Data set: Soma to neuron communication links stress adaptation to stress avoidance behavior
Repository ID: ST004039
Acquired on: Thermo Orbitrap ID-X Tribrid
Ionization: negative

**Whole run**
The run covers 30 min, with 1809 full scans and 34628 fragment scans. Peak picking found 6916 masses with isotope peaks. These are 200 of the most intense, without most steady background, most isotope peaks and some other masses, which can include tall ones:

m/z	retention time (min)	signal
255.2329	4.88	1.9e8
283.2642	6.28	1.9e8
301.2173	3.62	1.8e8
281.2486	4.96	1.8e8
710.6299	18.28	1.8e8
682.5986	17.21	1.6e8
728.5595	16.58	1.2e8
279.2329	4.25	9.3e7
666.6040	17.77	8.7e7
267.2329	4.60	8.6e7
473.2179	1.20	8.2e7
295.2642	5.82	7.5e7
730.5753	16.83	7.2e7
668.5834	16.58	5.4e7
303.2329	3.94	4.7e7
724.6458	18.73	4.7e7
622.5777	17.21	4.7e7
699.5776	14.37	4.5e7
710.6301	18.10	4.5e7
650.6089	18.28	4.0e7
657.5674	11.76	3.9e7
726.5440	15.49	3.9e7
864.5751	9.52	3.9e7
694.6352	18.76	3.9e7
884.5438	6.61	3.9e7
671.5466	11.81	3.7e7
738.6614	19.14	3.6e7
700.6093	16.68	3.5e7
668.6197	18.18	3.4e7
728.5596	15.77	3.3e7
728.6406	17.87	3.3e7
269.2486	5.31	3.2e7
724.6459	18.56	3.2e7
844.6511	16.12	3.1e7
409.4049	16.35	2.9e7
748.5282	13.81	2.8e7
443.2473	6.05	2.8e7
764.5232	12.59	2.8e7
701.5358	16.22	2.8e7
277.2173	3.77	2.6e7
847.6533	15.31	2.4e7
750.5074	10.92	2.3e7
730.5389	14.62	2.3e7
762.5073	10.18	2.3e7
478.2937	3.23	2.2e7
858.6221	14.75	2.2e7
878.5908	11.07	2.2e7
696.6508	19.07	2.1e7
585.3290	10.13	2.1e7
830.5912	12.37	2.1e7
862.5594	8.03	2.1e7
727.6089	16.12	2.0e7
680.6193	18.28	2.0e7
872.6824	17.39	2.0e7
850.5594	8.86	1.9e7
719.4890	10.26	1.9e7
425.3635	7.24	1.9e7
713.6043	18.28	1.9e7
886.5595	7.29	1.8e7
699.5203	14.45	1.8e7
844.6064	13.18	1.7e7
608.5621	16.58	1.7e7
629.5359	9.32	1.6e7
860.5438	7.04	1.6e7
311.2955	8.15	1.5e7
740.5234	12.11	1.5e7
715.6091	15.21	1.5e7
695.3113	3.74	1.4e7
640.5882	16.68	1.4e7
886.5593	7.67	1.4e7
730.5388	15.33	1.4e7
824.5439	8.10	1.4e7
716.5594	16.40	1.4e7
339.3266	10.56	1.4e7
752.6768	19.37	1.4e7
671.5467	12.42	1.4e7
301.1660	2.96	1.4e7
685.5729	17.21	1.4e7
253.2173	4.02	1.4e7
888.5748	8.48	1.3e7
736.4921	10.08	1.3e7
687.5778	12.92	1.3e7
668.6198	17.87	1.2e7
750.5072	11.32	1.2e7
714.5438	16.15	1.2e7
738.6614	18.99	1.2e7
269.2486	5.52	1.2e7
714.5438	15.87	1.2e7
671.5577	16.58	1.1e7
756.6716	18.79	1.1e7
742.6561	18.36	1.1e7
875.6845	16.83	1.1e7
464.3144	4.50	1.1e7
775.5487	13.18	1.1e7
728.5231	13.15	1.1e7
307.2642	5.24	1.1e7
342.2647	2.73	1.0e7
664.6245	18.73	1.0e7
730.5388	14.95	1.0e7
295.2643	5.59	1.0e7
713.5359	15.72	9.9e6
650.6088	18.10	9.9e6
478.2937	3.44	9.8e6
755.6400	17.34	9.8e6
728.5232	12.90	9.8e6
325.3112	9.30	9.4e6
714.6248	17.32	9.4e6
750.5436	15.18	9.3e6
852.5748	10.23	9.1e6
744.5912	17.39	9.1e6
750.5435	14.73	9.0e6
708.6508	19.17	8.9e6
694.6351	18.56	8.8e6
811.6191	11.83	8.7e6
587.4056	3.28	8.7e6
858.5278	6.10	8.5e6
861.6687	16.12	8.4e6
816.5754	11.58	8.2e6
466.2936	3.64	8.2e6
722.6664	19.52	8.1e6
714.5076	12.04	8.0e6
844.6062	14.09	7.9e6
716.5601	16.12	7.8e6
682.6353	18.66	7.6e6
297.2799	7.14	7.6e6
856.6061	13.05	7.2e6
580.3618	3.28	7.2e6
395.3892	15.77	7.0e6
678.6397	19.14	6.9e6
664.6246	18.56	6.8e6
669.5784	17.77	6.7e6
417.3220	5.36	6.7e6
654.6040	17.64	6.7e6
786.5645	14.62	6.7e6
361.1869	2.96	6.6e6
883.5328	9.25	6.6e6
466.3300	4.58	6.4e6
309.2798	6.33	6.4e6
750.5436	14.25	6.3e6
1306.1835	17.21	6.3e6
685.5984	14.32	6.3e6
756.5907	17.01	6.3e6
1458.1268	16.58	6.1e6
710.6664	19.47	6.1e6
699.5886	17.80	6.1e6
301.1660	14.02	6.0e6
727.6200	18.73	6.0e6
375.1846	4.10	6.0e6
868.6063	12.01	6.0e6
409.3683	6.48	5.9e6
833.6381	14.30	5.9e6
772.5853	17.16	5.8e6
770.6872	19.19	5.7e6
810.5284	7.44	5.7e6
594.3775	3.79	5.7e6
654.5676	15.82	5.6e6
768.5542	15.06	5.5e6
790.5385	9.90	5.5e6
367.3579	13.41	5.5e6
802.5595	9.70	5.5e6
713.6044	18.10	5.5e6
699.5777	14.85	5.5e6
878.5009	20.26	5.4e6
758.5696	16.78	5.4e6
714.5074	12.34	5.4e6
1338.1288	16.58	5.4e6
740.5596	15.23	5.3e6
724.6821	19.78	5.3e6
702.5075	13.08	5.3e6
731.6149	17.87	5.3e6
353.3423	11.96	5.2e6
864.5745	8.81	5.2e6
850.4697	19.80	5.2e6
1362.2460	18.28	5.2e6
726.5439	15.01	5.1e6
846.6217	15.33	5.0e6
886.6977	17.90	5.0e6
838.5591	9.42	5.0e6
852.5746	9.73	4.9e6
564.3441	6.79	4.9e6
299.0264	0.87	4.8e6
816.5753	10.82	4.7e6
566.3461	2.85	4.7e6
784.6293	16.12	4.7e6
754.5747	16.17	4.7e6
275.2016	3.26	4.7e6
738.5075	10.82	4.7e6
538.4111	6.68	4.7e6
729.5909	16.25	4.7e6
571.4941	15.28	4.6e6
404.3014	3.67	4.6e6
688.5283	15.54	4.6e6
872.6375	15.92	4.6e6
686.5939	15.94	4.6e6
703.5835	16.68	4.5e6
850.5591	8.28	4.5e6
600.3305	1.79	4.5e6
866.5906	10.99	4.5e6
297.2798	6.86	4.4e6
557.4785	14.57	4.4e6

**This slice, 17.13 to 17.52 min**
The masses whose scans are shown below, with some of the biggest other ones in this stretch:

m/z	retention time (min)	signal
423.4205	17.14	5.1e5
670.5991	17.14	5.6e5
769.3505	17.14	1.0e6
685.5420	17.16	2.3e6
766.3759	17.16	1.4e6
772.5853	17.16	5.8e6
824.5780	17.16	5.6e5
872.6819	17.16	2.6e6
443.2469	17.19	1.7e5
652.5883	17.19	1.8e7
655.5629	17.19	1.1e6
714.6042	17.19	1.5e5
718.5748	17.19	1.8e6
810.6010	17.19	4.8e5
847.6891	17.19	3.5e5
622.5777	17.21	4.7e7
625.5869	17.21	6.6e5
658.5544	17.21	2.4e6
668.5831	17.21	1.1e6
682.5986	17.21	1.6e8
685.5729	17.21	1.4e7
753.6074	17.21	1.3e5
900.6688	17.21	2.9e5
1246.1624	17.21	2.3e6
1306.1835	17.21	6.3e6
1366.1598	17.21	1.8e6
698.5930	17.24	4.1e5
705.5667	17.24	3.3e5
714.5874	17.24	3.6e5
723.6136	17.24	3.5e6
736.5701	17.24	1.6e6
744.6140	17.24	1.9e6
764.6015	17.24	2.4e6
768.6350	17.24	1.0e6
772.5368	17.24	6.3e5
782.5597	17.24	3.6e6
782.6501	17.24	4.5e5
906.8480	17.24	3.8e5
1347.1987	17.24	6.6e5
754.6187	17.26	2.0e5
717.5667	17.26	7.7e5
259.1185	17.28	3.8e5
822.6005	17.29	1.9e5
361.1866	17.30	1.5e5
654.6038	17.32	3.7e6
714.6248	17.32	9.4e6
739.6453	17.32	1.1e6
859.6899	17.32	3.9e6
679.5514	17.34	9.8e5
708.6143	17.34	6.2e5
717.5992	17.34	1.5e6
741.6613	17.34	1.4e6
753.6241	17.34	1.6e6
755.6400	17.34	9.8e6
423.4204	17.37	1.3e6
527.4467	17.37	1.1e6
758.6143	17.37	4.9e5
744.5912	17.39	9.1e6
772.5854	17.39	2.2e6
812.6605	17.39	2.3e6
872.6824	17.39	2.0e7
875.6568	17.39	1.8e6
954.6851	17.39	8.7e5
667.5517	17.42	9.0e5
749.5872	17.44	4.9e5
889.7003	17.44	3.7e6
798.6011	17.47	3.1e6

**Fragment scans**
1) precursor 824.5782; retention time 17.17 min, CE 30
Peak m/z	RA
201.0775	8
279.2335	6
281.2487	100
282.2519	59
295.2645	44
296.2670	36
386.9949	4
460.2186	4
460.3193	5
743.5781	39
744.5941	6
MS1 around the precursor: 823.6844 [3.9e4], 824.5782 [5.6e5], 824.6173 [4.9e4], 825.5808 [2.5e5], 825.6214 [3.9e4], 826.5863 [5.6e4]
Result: Likely the lipid PE O-38:2 (C43H84NO7P, [M-H+HCOONa]-). Another ion of the same compound would help confirm this.
Annotated peaks: 201.0775 C9H13O5-; 279.2335 C18H31O2-; 281.2487 C18H33O2-; 295.2645 C19H35O2-; 460.3193 C24H47NO5P-

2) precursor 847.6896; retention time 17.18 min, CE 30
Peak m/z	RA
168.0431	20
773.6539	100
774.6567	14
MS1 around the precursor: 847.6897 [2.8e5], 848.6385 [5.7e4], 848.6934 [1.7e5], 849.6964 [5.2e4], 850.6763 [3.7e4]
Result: Lipid SM 40:0;O2 (C45H93N2O6P, [M+CH3COO]-); chains and positions are not fixed.
Annotated peaks: 168.0431 C4H11NO4P-; 773.6539 C44H90N2O6P- (loss of C3H6O2)

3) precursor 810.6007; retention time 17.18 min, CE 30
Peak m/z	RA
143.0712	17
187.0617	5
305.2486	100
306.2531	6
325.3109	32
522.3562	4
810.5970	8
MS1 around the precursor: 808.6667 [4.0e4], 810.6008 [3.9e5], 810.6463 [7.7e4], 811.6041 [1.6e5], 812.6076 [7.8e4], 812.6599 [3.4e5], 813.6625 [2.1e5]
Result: [M-H]- of PE 20:3_21:0, C46H86NO8P (rule-based lipid annotation). Double-bond positions are not determined.
Annotated peaks: 143.0712 C7H11O3-; 187.0617 C8H11O5-; 305.2486 C20H33O2-; 325.3109 C21H41O2-; 522.3562 C26H53NO7P-; 810.5970 C46H85NO8P- precursor

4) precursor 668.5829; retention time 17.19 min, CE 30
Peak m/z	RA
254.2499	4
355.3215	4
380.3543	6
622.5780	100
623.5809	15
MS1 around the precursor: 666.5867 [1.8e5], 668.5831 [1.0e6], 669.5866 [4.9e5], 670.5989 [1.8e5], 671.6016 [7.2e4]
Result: The ion is C40H78NO6-.
Annotated peaks: 254.2499 C16H32NO-; 355.3215 C22H43O3-; 380.3543 C24H46NO2-; 622.5780 C39H76NO4- (loss of CH2O2)

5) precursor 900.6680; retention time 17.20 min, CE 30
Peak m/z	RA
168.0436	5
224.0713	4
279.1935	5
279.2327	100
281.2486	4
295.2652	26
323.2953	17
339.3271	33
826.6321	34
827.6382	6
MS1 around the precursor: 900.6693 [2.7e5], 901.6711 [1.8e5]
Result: [M+CH3COO]- of PC 40:2, C48H92NO8P (rule-based lipid annotation).
Annotated peaks: 168.0436 C4H11NO4P-; 224.0713 C14H10NO2-; 279.2327 C18H31O2-; 281.2486 C18H33O2-; 295.2652 C19H35O2-; 323.2953 C21H39O2-; 339.3271 C22H43O2-; 826.6321 C47H89NO8P- (loss of C3H6O2)

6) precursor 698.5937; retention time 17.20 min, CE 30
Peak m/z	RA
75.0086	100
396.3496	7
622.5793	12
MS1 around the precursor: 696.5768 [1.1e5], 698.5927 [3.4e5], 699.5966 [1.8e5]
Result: Ion formula probably C41H80NO7-.
Annotated peaks: 75.0086 C2H3O3-; 622.5793 C39H76NO4- (loss of C2H4O3)

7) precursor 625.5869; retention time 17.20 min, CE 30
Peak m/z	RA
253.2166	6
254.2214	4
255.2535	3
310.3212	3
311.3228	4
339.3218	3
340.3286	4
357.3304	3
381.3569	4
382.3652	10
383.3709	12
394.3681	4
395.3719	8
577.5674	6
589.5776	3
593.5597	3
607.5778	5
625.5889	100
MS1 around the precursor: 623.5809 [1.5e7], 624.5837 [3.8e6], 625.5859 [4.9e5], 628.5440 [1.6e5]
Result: Precursor loses H2O to 607.5778. No confident formula. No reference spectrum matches.

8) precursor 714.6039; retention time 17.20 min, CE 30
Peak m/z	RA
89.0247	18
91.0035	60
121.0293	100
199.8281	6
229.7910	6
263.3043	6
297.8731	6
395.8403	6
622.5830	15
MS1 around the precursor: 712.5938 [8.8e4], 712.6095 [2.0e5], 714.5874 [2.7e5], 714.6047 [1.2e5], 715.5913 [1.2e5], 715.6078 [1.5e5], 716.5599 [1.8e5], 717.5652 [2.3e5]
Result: No confident formula. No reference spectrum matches. The spectrum may be mixed.

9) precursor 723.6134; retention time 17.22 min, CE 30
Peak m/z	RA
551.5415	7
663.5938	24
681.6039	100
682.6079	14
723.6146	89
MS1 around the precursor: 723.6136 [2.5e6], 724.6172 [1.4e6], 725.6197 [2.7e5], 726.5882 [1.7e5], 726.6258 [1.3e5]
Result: The ion is C44H83O7-.
Annotated peaks: 551.5415 C36H71O3-; 663.5938 C42H79O5- (loss of C2H4O2); 681.6039 C42H81O6- (loss of C2H2O); 723.6146 C44H83O7- precursor

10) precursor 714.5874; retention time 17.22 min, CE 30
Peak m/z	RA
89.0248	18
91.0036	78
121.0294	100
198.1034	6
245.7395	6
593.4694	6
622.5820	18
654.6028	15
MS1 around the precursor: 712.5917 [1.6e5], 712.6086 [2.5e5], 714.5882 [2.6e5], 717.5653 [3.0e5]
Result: The ion is C41H80NO8-. Another ion of the same compound would help confirm this.
Annotated peaks: 89.0248 C3H5O3-; 91.0036 C2H3O4-; 121.0294 C7H5O2-

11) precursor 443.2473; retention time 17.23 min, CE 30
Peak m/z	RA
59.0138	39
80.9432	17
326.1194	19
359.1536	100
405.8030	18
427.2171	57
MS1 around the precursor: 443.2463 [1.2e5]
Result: Tentative formulas, best first: C23H39O6S-, score 0.50. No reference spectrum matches.

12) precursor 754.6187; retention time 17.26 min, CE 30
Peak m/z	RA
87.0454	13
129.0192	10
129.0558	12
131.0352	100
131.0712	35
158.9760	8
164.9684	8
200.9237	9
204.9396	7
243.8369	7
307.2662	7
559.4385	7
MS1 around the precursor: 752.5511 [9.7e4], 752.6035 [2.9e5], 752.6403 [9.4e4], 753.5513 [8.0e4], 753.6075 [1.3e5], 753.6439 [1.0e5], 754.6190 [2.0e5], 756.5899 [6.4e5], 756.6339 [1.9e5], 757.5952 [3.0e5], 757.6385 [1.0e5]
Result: The ion is C44H84NO8-. Another ion of the same compound would help confirm this.
Annotated peaks: 87.0454 C4H7O2-; 129.0192 C5H5O4-; 129.0558 C6H9O3-; 131.0352 C5H7O4-; 131.0712 C6H11O3-

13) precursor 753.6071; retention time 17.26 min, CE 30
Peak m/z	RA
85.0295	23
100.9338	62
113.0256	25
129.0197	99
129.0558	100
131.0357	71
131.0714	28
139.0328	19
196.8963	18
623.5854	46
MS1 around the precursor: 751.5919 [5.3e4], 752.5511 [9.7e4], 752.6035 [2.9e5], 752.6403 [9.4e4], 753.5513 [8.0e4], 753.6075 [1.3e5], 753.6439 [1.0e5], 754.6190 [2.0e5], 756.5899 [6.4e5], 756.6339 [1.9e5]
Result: No confident formula. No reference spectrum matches. The spectrum may be mixed.

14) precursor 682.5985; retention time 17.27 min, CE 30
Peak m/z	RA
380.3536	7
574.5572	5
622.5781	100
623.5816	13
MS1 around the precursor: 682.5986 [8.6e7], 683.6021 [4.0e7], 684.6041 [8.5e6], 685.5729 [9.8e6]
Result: The ion is C41H80NO6-.
Annotated peaks: 380.3536 C24H46NO2-; 574.5572 C38H72NO2-; 622.5781 C39H76NO4- (loss of C2H4O2)

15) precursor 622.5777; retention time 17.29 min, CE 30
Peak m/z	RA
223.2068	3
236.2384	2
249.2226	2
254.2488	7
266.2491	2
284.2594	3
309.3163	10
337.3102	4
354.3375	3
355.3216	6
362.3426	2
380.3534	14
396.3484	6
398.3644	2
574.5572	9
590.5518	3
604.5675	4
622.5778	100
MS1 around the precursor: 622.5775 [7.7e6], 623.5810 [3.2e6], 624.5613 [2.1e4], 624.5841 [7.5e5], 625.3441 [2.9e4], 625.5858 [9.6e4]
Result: Elutes with scan 4, and the two masses fit one molecule, C39H77NO4, as [M+HCOO]- there and [M-H]- here. So this ion is probably C39H76NO4-.
Annotated peaks: 223.2068 C15H27O-; 236.2384 C16H30N-; 249.2226 C17H29O-; 254.2488 C16H32NO-; 266.2491 C17H32NO-; 284.2594 C17H34NO2-; 309.3163 C21H41O-; 354.3375 C22H44NO2-; 355.3216 C22H43O3-; 362.3426 C24H44NO-; 380.3534 C24H46NO2-; 396.3484 C24H46NO3-; 398.3644 C24H48NO3-; 574.5572 C38H72NO2- (loss of CH4O2); 590.5518 C38H72NO3- (loss of CH4O); 604.5675 C39H74NO3- (loss of H2O); 622.5778 C39H76NO4- precursor

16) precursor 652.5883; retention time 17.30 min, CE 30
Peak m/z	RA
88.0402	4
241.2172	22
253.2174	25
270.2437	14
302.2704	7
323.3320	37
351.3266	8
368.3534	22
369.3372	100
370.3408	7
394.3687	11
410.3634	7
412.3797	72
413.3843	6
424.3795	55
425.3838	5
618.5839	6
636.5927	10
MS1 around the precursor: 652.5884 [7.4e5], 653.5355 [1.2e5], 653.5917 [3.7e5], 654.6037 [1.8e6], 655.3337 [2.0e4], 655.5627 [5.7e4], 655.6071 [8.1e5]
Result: The ion is C40H78NO5-.
Annotated peaks: 88.0402 C3H6NO2-; 241.2172 C15H29O2-; 253.2174 C16H29O2-; 270.2437 C16H32NO2-; 302.2704 C17H36NO3-; 323.3320 C22H43O-; 351.3266 C23H43O2-; 368.3534 C23H46NO2-; 369.3372 C23H45O3-; 394.3687 C25H48NO2-; 410.3634 C25H48NO3-; 412.3797 C25H50NO3-; 424.3795 C26H50NO3-

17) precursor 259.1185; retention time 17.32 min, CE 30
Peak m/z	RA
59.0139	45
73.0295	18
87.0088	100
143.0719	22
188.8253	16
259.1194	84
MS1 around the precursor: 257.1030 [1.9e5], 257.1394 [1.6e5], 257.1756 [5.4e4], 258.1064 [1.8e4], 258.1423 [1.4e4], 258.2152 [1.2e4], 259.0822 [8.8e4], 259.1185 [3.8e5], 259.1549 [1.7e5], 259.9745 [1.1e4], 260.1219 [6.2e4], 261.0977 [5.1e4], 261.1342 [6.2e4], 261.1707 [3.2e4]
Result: Likely formula C12H20O6 ([M-H]-, ion C12H19O6-).
Annotated peaks: 59.0139 C2H3O2-; 73.0295 C3H5O2-; 87.0088 C3H3O3-; 143.0719 C7H11O3-; 259.1194 C12H19O6- precursor

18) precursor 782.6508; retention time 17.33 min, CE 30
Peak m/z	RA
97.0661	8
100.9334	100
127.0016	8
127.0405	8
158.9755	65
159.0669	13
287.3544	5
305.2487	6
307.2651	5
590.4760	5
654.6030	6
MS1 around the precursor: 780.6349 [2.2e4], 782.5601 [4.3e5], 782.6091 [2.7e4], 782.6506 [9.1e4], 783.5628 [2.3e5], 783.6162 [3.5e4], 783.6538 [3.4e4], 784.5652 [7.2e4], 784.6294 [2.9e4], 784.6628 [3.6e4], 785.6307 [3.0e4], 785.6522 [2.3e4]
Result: No confident formula. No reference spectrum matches. The spectrum may be mixed.

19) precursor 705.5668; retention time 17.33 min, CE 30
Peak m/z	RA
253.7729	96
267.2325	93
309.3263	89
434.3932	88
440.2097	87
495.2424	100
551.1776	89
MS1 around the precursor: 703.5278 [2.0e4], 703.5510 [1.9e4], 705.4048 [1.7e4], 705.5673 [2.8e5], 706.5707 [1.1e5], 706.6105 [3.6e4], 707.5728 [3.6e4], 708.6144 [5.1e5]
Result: Ion formula probably C43H77O7-. Some main peaks are unassigned, so the spectrum may be mixed.

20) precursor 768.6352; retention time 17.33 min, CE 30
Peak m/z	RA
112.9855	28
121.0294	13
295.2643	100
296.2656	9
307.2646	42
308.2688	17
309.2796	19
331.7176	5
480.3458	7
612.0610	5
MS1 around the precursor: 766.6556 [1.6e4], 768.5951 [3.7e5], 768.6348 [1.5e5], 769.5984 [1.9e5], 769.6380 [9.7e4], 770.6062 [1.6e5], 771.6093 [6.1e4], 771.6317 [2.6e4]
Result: Ion formula probably C45H86NO8-. Another ion of the same compound would help confirm this. The spectrum may be mixed.
Annotated peaks: 121.0294 C7H5O2-; 295.2643 C19H35O2-; 307.2646 C20H35O2-; 309.2796 C20H37O2-

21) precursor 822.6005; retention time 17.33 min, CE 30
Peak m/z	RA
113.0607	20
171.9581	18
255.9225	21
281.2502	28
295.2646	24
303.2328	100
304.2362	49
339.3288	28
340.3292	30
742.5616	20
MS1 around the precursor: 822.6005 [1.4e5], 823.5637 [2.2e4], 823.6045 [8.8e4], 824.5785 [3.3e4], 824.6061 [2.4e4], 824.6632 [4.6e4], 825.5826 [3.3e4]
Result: Likely formula C47H86NO8P ([M-H]-, ion C47H85NO8P-).

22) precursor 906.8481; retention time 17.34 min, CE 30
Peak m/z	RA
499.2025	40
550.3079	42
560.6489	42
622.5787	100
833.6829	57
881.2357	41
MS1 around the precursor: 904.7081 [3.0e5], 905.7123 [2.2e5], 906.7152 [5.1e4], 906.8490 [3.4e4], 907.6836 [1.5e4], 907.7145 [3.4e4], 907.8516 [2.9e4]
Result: Ion formula probably C57H112NO6-. A better scan would help confirm this. Some main peaks are unassigned, so the spectrum may be mixed. The spectrum may be mixed.

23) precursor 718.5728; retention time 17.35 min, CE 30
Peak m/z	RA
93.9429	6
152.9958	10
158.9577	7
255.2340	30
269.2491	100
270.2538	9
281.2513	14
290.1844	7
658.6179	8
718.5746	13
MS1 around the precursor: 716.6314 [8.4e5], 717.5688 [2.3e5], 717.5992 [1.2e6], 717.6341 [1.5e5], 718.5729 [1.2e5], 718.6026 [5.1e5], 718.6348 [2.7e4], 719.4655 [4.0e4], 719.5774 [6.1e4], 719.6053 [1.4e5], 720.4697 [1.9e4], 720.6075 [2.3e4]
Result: Ion formula probably C40H81NO7P-. The spectrum may be mixed.
Annotated peaks: 152.9958 C3H6O5P-; 255.2340 C16H31O2-; 269.2491 C17H33O2-; 718.5746 C40H81NO7P- precursor

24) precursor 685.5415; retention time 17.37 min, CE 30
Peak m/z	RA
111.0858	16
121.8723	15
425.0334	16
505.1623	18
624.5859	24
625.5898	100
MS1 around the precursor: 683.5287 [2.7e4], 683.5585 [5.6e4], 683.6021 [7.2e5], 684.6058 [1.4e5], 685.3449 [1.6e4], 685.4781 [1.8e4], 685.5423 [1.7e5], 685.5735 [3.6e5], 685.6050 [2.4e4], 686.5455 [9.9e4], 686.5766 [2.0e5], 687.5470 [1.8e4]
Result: Reads as inorganic or metal-containing ion. The spectrum may be mixed.

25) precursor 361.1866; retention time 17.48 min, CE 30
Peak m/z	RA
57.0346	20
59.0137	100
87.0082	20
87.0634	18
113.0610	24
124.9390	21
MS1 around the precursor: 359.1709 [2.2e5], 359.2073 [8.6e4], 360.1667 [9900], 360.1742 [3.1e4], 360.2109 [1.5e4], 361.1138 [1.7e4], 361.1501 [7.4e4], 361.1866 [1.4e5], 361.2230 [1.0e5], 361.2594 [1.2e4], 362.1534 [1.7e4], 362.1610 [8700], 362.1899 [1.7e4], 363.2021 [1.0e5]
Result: The ion is C17H29O8-.
Annotated peaks: 57.0346 C3H5O-; 59.0137 C2H3O2-; 87.0082 C3H3O3-; 113.0610 C6H9O2-

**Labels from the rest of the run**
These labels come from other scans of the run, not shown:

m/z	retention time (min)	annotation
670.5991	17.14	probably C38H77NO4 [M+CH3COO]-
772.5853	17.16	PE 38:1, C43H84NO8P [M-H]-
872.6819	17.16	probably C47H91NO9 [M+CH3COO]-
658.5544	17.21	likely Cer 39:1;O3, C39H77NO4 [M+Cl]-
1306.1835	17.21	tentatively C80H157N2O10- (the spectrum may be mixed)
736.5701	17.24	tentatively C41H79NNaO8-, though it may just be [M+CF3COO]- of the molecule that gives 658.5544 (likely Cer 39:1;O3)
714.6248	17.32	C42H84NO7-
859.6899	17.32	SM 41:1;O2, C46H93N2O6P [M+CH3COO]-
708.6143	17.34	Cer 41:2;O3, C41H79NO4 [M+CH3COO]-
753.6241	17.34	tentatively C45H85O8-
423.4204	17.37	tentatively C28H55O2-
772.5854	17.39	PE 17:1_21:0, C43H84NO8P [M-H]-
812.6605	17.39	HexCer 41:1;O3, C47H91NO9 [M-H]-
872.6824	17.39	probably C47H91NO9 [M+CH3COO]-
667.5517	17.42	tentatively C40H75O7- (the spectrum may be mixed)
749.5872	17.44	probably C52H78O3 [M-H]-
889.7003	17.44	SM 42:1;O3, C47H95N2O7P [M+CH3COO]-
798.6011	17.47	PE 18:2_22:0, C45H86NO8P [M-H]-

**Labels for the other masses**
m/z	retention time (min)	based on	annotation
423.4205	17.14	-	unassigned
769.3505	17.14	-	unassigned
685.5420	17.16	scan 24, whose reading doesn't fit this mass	unassigned
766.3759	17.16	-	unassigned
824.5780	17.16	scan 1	likely PE O-38:2, C43H84NO7P [M-H+HCOONa]-
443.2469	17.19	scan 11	unassigned
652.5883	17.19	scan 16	C40H78NO5-
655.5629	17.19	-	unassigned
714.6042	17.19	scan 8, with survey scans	probably an isotope peak of 712.6091
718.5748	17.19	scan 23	tentatively C40H81NO7P- (the spectrum may be mixed)
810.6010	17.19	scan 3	PE 20:3_21:0, C46H86NO8P [M-H]-
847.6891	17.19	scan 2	SM 40:0;O2, C45H93N2O6P [M+CH3COO]-
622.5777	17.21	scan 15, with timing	probably [M-H]- of the molecule that gives 658.5544 (likely Cer 39:1;O3)
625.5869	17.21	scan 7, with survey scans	probably an isotope peak of 622.5777
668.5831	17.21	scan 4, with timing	probably [M+HCOO]- of the molecule that gives 658.5544 (likely Cer 39:1;O3)
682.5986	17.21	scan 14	C41H80NO6-
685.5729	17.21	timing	probably [M+NO3]- of the molecule that gives 658.5544 (likely Cer 39:1;O3)
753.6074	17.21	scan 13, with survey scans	probably an isotope peak of 752.6036
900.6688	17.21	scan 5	PC 40:2, C48H92NO8P [M+CH3COO]-
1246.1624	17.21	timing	probably [2M-H]- of the molecule that gives 658.5544 (likely Cer 39:1;O3)
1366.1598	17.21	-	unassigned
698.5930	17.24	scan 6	tentatively C41H80NO7-
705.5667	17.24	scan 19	tentatively C43H77O7- (the spectrum may be mixed)
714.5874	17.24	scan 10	probably C41H80NO8-
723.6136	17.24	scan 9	C44H83O7-
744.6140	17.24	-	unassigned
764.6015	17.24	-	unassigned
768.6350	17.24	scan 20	tentatively C45H86NO8- (the spectrum may be mixed)
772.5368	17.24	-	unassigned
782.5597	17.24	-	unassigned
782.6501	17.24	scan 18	unassigned
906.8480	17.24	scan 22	tentatively C57H112NO6- (the spectrum may be mixed)
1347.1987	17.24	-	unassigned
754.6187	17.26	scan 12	probably C44H84NO8-
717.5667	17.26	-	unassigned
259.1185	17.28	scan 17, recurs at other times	probably C12H20O6 [M-H]- (perhaps background, or a peak's tail)
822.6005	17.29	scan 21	probably C47H86NO8P [M-H]-
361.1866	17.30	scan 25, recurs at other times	C17H29O8- (perhaps background, or a peak's tail)
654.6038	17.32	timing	probably [M-H]- of the molecule that gives 714.6248 (C40H81NO5)
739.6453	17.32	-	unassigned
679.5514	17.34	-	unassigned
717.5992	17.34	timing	probably [M+NO3]- of the molecule that gives 714.6248 (C40H81NO5)
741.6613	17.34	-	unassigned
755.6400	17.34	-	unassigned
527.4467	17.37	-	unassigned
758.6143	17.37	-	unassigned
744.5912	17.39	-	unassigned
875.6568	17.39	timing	probably [M+NO3]- of the molecule that gives 812.6605 (HexCer 41:1;O3)
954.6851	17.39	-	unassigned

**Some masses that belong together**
- At 17.21 min, 5 masses probably come from one molecule, likely Cer 39:1;O3 (C39H77NO4): 658.5544 [M+Cl]-, 622.5777 [M-H]-, 668.5831 [M+HCOO]-, 685.5729 [M+NO3]- and 1246.1624 [2M-H]-.
- At 17.32 min, 3 masses probably come from one molecule, C40H81NO5: 714.6248 [M+CH3COO]-, 654.6038 [M-H]- and 717.5992 [M+NO3]-.
- At 17.39 min, 2 masses probably come from one molecule, HexCer 41:1;O3 (C47H91NO9): 812.6605 [M-H]- and 875.6568 [M+NO3]-.